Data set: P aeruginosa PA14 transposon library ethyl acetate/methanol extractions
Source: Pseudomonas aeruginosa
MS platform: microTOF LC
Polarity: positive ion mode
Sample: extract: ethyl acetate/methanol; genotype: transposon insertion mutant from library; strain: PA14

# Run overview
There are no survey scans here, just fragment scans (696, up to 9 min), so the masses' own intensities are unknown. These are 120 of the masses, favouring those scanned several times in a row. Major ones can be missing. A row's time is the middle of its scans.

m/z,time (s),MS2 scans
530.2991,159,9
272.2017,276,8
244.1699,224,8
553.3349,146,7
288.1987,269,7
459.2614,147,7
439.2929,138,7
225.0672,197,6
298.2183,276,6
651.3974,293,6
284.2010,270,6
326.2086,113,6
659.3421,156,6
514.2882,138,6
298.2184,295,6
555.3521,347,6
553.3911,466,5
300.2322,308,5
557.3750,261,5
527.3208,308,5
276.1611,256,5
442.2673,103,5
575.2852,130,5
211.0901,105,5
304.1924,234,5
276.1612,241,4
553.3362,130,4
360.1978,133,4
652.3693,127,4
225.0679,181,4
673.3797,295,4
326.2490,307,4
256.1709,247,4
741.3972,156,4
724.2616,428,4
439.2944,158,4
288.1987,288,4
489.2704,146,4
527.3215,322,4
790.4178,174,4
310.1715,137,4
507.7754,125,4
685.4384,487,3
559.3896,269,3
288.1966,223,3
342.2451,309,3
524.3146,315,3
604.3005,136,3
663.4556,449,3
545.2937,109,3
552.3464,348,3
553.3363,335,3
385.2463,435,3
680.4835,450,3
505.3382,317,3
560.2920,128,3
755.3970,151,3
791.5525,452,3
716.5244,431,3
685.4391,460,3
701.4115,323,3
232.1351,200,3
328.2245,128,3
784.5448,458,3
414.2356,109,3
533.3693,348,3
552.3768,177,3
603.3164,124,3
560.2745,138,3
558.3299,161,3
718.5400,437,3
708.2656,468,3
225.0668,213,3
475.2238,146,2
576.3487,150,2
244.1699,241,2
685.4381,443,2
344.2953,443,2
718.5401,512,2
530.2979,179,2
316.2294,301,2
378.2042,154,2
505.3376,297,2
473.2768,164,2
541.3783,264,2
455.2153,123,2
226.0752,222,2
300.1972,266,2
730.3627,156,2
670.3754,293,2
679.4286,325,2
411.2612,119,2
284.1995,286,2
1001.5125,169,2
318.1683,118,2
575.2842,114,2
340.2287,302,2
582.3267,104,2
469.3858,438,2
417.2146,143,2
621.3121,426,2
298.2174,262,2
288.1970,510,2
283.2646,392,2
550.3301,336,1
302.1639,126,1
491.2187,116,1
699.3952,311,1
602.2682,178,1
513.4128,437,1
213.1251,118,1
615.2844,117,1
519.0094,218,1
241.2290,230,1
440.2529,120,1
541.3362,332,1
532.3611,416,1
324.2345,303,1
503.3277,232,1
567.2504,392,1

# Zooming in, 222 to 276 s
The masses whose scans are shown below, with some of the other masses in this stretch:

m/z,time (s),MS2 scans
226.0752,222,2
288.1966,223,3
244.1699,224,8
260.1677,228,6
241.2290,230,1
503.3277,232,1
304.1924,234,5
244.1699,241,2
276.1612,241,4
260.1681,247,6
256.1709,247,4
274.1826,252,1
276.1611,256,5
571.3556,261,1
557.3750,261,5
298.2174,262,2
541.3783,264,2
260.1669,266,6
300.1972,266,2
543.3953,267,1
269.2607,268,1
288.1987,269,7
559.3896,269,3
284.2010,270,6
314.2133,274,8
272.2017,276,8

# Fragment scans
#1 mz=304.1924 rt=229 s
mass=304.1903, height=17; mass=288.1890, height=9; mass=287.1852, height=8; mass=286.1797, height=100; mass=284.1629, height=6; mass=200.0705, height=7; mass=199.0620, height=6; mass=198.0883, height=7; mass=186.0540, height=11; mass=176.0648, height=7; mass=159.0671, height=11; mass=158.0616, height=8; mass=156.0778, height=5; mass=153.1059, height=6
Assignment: Best ion formula, uncertain: C18H26NO3+. This scan alone may not settle the call.
Annotated peaks:
304.1903 = C18H26NO3+ precursor
286.1797 = C18H24NO2+ (H2O lost)
158.0616 = C10H8NO+

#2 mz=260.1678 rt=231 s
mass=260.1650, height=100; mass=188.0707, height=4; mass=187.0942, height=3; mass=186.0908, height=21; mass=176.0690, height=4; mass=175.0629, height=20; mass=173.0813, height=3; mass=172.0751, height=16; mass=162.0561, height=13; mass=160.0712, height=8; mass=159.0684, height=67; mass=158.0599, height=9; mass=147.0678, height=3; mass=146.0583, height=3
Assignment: Reads as calcium adduct ion (CaC15H26N+).

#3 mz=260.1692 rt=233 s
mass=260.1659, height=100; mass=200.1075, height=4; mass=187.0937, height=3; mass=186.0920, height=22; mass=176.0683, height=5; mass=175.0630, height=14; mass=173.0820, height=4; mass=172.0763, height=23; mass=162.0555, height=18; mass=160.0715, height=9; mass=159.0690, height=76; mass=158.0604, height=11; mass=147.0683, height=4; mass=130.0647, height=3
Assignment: Reads as calcium adduct ion (CaC15H26N+).

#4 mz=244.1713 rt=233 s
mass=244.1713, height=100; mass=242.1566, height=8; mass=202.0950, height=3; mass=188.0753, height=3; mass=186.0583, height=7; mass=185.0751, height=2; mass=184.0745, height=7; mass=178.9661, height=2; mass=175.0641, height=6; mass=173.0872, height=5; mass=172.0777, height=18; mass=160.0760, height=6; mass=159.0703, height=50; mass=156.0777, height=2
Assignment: Best ion formula, uncertain: C16H22NO+. This scan alone may not settle the call.

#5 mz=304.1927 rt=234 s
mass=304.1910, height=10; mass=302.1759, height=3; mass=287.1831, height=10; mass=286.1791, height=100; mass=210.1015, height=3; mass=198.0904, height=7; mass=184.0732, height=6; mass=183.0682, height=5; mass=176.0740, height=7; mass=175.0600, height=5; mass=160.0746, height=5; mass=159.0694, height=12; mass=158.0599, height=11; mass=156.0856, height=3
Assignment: Best ion formula, uncertain: C18H26NO3+. This scan alone may not settle the call.
Annotated peaks:
304.1910 = C18H26NO3+ precursor
286.1791 = C18H24NO2+ (H2O lost)
158.0599 = C10H8NO+

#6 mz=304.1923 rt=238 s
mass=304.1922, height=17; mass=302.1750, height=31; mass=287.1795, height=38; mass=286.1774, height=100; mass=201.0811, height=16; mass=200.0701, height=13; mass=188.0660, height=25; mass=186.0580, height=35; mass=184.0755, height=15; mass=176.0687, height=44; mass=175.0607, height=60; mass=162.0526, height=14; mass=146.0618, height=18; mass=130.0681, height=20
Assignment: Best ion formula, uncertain: C18H26NO3+.
Annotated peaks:
304.1922 = C18H26NO3+ precursor
286.1774 = C18H24NO2+ (H2O lost)
176.0687 = C10H10NO2+
146.0618 = C9H8NO+

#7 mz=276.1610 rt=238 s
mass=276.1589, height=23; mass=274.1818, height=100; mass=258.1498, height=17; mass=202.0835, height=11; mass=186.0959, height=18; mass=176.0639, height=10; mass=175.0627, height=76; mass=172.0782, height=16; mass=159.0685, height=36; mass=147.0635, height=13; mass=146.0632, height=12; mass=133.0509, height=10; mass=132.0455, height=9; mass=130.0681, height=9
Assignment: Best ion formula, uncertain: C16H22NO3+. This scan alone may not settle the call. Some main peaks are unassigned, so the spectrum may be mixed.

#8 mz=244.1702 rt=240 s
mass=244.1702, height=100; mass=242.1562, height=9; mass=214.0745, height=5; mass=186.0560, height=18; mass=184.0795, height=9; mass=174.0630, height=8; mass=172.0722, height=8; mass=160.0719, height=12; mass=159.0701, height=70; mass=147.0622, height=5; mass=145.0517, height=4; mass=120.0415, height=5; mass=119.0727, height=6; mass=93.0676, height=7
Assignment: Ion formula C16H22NO+; adduct and structure open. This scan alone may not settle the call. Some main peaks are unassigned, so the spectrum may be mixed.

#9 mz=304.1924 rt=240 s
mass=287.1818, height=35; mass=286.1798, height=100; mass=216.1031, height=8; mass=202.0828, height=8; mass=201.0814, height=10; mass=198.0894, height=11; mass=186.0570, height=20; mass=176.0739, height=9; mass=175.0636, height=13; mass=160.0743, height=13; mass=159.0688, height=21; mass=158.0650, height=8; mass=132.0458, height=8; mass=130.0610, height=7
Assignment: Best ion formula, uncertain: C18H26NO3+. This scan alone may not settle the call.
Annotated peaks:
286.1798 = C18H24NO2+ (H2O lost)
216.1031 = C13H14NO2+ (C5H12O lost)
160.0743 = C10H10NO+
132.0458 = C8H6NO+

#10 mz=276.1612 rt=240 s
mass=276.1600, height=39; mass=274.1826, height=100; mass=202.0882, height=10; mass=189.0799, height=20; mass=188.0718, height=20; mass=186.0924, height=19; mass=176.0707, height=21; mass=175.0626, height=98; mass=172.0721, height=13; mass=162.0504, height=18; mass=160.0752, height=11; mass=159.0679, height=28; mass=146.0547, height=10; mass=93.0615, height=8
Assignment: Best ion formula, uncertain: C16H22NO3+. This scan alone may not settle the call.
Annotated peaks:
276.1600 = C16H22NO3+ precursor
202.0882 = C12H12NO2+ (C4H10O lost)
188.0718 = C11H10NO2+ (C5H12O lost)
186.0924 = C12H12NO+ (C4H10O2 lost)
176.0707 = C10H10NO2+
160.0752 = C10H10NO+
Structure candidates, most likely first:
8% 2-heptyl-1,3-dihydroxyquinolin-4-one, CCCCCCCc1c(O)c(=O)c2ccccc2n1O as [M+H]+
6% 1-hydroxy-2-(7-hydroxyheptyl)quinolin-1-ium-4-ol, OCCCCCCCc1cc(O)c2ccccc2[n+]1O as [M+H]+
6% 3-hydroxy-2-(7-hydroxyheptyl)-1H-quinolin-4-one, OCCCCCCCc1nc2ccccc2c(O)c1O as [M+H]+ (in silico)
80% something else

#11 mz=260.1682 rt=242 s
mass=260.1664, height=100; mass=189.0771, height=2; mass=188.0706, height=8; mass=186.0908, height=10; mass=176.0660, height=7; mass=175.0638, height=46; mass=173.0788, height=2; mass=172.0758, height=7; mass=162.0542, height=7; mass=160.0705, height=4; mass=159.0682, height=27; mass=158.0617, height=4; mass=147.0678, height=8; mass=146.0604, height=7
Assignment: Reads as calcium adduct ion (CaC15H26N+).

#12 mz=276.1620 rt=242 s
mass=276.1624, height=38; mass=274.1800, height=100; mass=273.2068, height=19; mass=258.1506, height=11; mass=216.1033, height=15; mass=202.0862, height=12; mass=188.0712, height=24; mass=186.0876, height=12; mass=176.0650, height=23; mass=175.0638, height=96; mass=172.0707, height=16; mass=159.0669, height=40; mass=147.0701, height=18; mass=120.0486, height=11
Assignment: Ion formula C16H22NO3+; adduct and structure open. This scan alone may not settle the call.

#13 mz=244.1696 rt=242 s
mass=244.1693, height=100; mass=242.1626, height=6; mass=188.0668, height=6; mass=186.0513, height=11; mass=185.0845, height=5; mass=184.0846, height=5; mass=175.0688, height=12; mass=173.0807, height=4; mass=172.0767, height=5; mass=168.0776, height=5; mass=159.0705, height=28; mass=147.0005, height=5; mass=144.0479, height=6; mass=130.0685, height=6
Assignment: Best ion formula, uncertain: C16H22NO+.

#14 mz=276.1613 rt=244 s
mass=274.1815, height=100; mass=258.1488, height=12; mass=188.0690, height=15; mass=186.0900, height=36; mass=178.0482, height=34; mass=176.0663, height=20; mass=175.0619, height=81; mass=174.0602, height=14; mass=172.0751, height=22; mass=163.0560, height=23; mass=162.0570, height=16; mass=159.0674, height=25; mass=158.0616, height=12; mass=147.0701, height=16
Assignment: Best ion formula, uncertain: C16H22NO3+. This scan alone may not settle the call.
Annotated peaks:
258.1488 = C16H20NO2+ (H2O lost)
188.0690 = C11H10NO2+ (C5H12O lost)
186.0900 = C12H12NO+ (C4H10O2 lost)
178.0482 = C9H8NO3+ (C7H14 lost)
172.0751 = C11H10NO+
163.0560 = C13H7+
158.0616 = C10H8NO+
Structure candidates, most likely first:
8% 2-heptyl-1,3-dihydroxyquinolin-4-one, CCCCCCCc1c(O)c(=O)c2ccccc2n1O as [M+H]+
6% 1-hydroxy-2-(7-hydroxyheptyl)quinolin-1-ium-4-ol, OCCCCCCCc1cc(O)c2ccccc2[n+]1O as [M+H]+
6% 3-hydroxy-2-(7-hydroxyheptyl)-1H-quinolin-4-one, OCCCCCCCc1nc2ccccc2c(O)c1O as [M+H]+ (in silico)
80% something else

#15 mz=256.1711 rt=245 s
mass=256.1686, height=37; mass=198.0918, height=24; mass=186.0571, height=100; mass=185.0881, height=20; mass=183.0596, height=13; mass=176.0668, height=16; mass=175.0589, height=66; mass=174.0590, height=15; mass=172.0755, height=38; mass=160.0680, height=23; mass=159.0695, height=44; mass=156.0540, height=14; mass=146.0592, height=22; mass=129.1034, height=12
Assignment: Best ion formula, uncertain: C17H22NO+. This scan alone may not settle the call. Some main peaks are unassigned, so the spectrum may be mixed.

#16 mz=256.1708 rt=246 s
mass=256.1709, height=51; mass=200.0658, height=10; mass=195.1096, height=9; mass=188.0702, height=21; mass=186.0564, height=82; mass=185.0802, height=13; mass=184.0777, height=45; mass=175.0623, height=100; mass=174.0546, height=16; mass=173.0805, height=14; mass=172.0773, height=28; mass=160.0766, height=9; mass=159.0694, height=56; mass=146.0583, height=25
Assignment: Ion formula C17H22NO+; adduct and structure open. This scan alone may not settle the call. Some main peaks are unassigned, so the spectrum may be mixed.

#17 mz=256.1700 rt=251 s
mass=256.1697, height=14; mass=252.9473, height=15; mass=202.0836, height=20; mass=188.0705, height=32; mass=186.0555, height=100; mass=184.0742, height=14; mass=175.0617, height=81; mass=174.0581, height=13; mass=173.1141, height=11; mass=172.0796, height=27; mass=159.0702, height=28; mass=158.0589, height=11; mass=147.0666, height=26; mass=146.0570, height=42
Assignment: Reads as calcium adduct ion (CaC13H28O2+).

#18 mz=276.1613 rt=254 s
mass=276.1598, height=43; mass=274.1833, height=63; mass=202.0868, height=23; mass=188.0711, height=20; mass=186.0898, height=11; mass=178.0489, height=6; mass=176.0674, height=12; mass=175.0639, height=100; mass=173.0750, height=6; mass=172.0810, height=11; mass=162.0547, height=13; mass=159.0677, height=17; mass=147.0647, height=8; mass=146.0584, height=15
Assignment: Likely formula C16H21NO3 ([M+H]+, ion C16H22NO3+). Likely class: Quinolines and derivatives. This scan alone may not settle the call.
Annotated peaks:
276.1598 = C16H22NO3+ precursor
202.0868 = C12H12NO2+ (C4H10O lost)
188.0711 = C11H10NO2+ (C5H12O lost)
186.0898 = C12H12NO+ (C4H10O2 lost)
178.0489 = C9H8NO3+ (C7H14 lost)
162.0547 = C9H8NO2+
146.0584 = C9H8NO+
Structure candidates, most likely first:
11% 2-heptyl-1,3-dihydroxyquinolin-4-one, CCCCCCCc1c(O)c(=O)c2ccccc2n1O as [M+H]+
9% 1-hydroxy-2-(7-hydroxyheptyl)quinolin-1-ium-4-ol, OCCCCCCCc1cc(O)c2ccccc2[n+]1O as [M+H]+
9% 3-hydroxy-2-(7-hydroxyheptyl)-1H-quinolin-4-one, OCCCCCCCc1nc2ccccc2c(O)c1O as [M+H]+ (in silico)
71% something else

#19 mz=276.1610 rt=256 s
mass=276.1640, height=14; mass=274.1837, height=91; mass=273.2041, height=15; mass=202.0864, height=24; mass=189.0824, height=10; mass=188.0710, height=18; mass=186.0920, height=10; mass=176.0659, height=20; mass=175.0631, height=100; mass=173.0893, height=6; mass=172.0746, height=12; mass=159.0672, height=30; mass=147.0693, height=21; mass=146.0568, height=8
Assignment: Likely formula C16H21NO3 ([M+H]+, ion C16H22NO3+). Likely class: Quinolines and derivatives. This scan alone may not settle the call.
Annotated peaks:
202.0864 = C12H12NO2+ (C4H10O lost)
188.0710 = C11H10NO2+ (C5H12O lost)
186.0920 = C12H12NO+ (C4H10O2 lost)
172.0746 = C11H10NO+
Structure candidates, most likely first:
11% 2-heptyl-1,3-dihydroxyquinolin-4-one, CCCCCCCc1c(O)c(=O)c2ccccc2n1O as [M+H]+
9% 1-hydroxy-2-(7-hydroxyheptyl)quinolin-1-ium-4-ol, OCCCCCCCc1cc(O)c2ccccc2[n+]1O as [M+H]+
9% 3-hydroxy-2-(7-hydroxyheptyl)-1H-quinolin-4-one, OCCCCCCCc1nc2ccccc2c(O)c1O as [M+H]+ (in silico)
71% something else

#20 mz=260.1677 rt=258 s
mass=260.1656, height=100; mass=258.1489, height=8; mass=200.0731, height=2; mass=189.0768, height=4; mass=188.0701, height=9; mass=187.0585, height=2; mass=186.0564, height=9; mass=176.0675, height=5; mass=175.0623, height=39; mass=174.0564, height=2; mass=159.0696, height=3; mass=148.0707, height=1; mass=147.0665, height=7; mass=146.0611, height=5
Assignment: [M+H]+ of C16H21NO2; best candidate, uncertain: 2-heptyl-3-hydroxy-4(1H)-Quinolone, CCCCCCCc1nc2ccccc2c(O)c1O.
Annotated peaks:
260.1656 = C16H22NO2+ precursor
188.0701 = C11H10NO2+ (C5H12 lost)
174.0564 = C10H8NO2+ (C6H14 lost)
146.0611 = C9H8NO+
Structure candidates for C16H21NO2 [M+H]+, most likely first:
53% 2-heptyl-3-hydroxy-4(1H)-Quinolone, CCCCCCCc1nc2ccccc2c(O)c1O
47% something else

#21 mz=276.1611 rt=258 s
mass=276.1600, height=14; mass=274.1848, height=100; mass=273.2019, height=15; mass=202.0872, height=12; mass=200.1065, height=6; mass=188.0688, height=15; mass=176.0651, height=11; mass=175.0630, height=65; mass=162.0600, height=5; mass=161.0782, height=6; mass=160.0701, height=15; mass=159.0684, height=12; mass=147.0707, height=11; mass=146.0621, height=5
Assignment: Likely formula C16H21NO3 ([M+H]+, ion C16H22NO3+). Some main peaks are unassigned, so the spectrum may be mixed.

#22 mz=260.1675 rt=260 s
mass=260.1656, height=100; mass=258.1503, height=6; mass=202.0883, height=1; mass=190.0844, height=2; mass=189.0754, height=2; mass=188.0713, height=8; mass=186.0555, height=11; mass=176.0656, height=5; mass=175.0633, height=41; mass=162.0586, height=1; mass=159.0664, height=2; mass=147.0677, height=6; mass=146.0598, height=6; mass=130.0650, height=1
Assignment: Likely formula C16H21NO2 ([M+H]+, ion C16H22NO2+).
Annotated peaks:
260.1656 = C16H22NO2+ precursor
188.0713 = C11H10NO2+ (C5H12 lost)
146.0598 = C9H8NO+
Structure candidates for C16H21NO2 [M+H]+, most likely first:
38% 2-heptyl-3-hydroxy-4(1H)-Quinolone, CCCCCCCc1nc2ccccc2c(O)c1O
62% something else

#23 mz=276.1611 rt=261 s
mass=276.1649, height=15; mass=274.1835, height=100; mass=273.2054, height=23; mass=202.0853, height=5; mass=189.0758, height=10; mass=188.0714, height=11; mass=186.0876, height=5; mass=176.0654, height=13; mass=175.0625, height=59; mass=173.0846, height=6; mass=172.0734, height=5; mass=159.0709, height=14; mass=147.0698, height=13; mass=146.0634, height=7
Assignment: Ion formula C16H22NO3+; adduct and structure open. This scan alone may not settle the call. Some main peaks are unassigned, so the spectrum may be mixed.

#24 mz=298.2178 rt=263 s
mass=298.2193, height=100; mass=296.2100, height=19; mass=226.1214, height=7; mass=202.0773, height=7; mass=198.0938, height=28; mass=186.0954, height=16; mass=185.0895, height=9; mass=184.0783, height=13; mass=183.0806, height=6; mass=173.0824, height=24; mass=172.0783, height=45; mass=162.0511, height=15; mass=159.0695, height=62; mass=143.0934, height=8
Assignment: Likely formula C20H27NO ([M+H]+, ion C20H28NO+).

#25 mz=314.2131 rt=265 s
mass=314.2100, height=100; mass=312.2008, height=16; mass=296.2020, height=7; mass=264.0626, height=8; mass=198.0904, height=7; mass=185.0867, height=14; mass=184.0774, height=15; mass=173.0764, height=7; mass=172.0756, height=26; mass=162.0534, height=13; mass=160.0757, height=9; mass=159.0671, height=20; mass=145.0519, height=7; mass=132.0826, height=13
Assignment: Best ion formula, uncertain: C20H28NO2+.

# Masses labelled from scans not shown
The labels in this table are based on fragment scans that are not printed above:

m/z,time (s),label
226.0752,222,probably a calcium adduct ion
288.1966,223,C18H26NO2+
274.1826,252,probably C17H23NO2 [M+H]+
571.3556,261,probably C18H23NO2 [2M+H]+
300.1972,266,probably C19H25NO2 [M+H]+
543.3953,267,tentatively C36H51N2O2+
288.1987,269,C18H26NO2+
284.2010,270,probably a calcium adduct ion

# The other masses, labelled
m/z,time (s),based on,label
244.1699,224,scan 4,tentatively C16H22NO+
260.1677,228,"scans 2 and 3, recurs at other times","probably a calcium adduct ion (perhaps background, or a peak's tail)"
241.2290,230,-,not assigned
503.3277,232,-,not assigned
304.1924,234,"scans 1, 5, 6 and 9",tentatively C18H26NO3+
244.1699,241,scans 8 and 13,probably C16H22NO+ (the spectrum may be mixed)
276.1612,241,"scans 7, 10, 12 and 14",tentatively C16H22NO3+ (the spectrum may be mixed)
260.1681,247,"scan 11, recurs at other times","probably a calcium adduct ion (perhaps background, or a peak's tail)"
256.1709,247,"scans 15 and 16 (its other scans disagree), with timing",probably [M+H-H2O]+ of the molecule that gives 274.1826 (C17H23NO2)
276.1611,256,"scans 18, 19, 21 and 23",probably C16H21NO3 [M+H]+
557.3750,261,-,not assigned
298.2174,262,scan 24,probably C20H27NO [M+H]+
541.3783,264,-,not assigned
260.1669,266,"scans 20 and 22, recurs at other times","tentatively 2-heptyl-3-hydroxy-4(1H)-Quinolone, C16H21NO2 [M+H]+ (perhaps background, or a peak's tail)"
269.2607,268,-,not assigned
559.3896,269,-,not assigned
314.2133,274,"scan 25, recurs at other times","tentatively C20H28NO2+ (perhaps background, or a peak's tail)"
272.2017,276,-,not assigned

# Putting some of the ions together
- At 252 s, 2 masses probably come from one molecule, C17H23NO2: 274.1826 [M+H]+ and 256.1709 [M+H-H2O]+.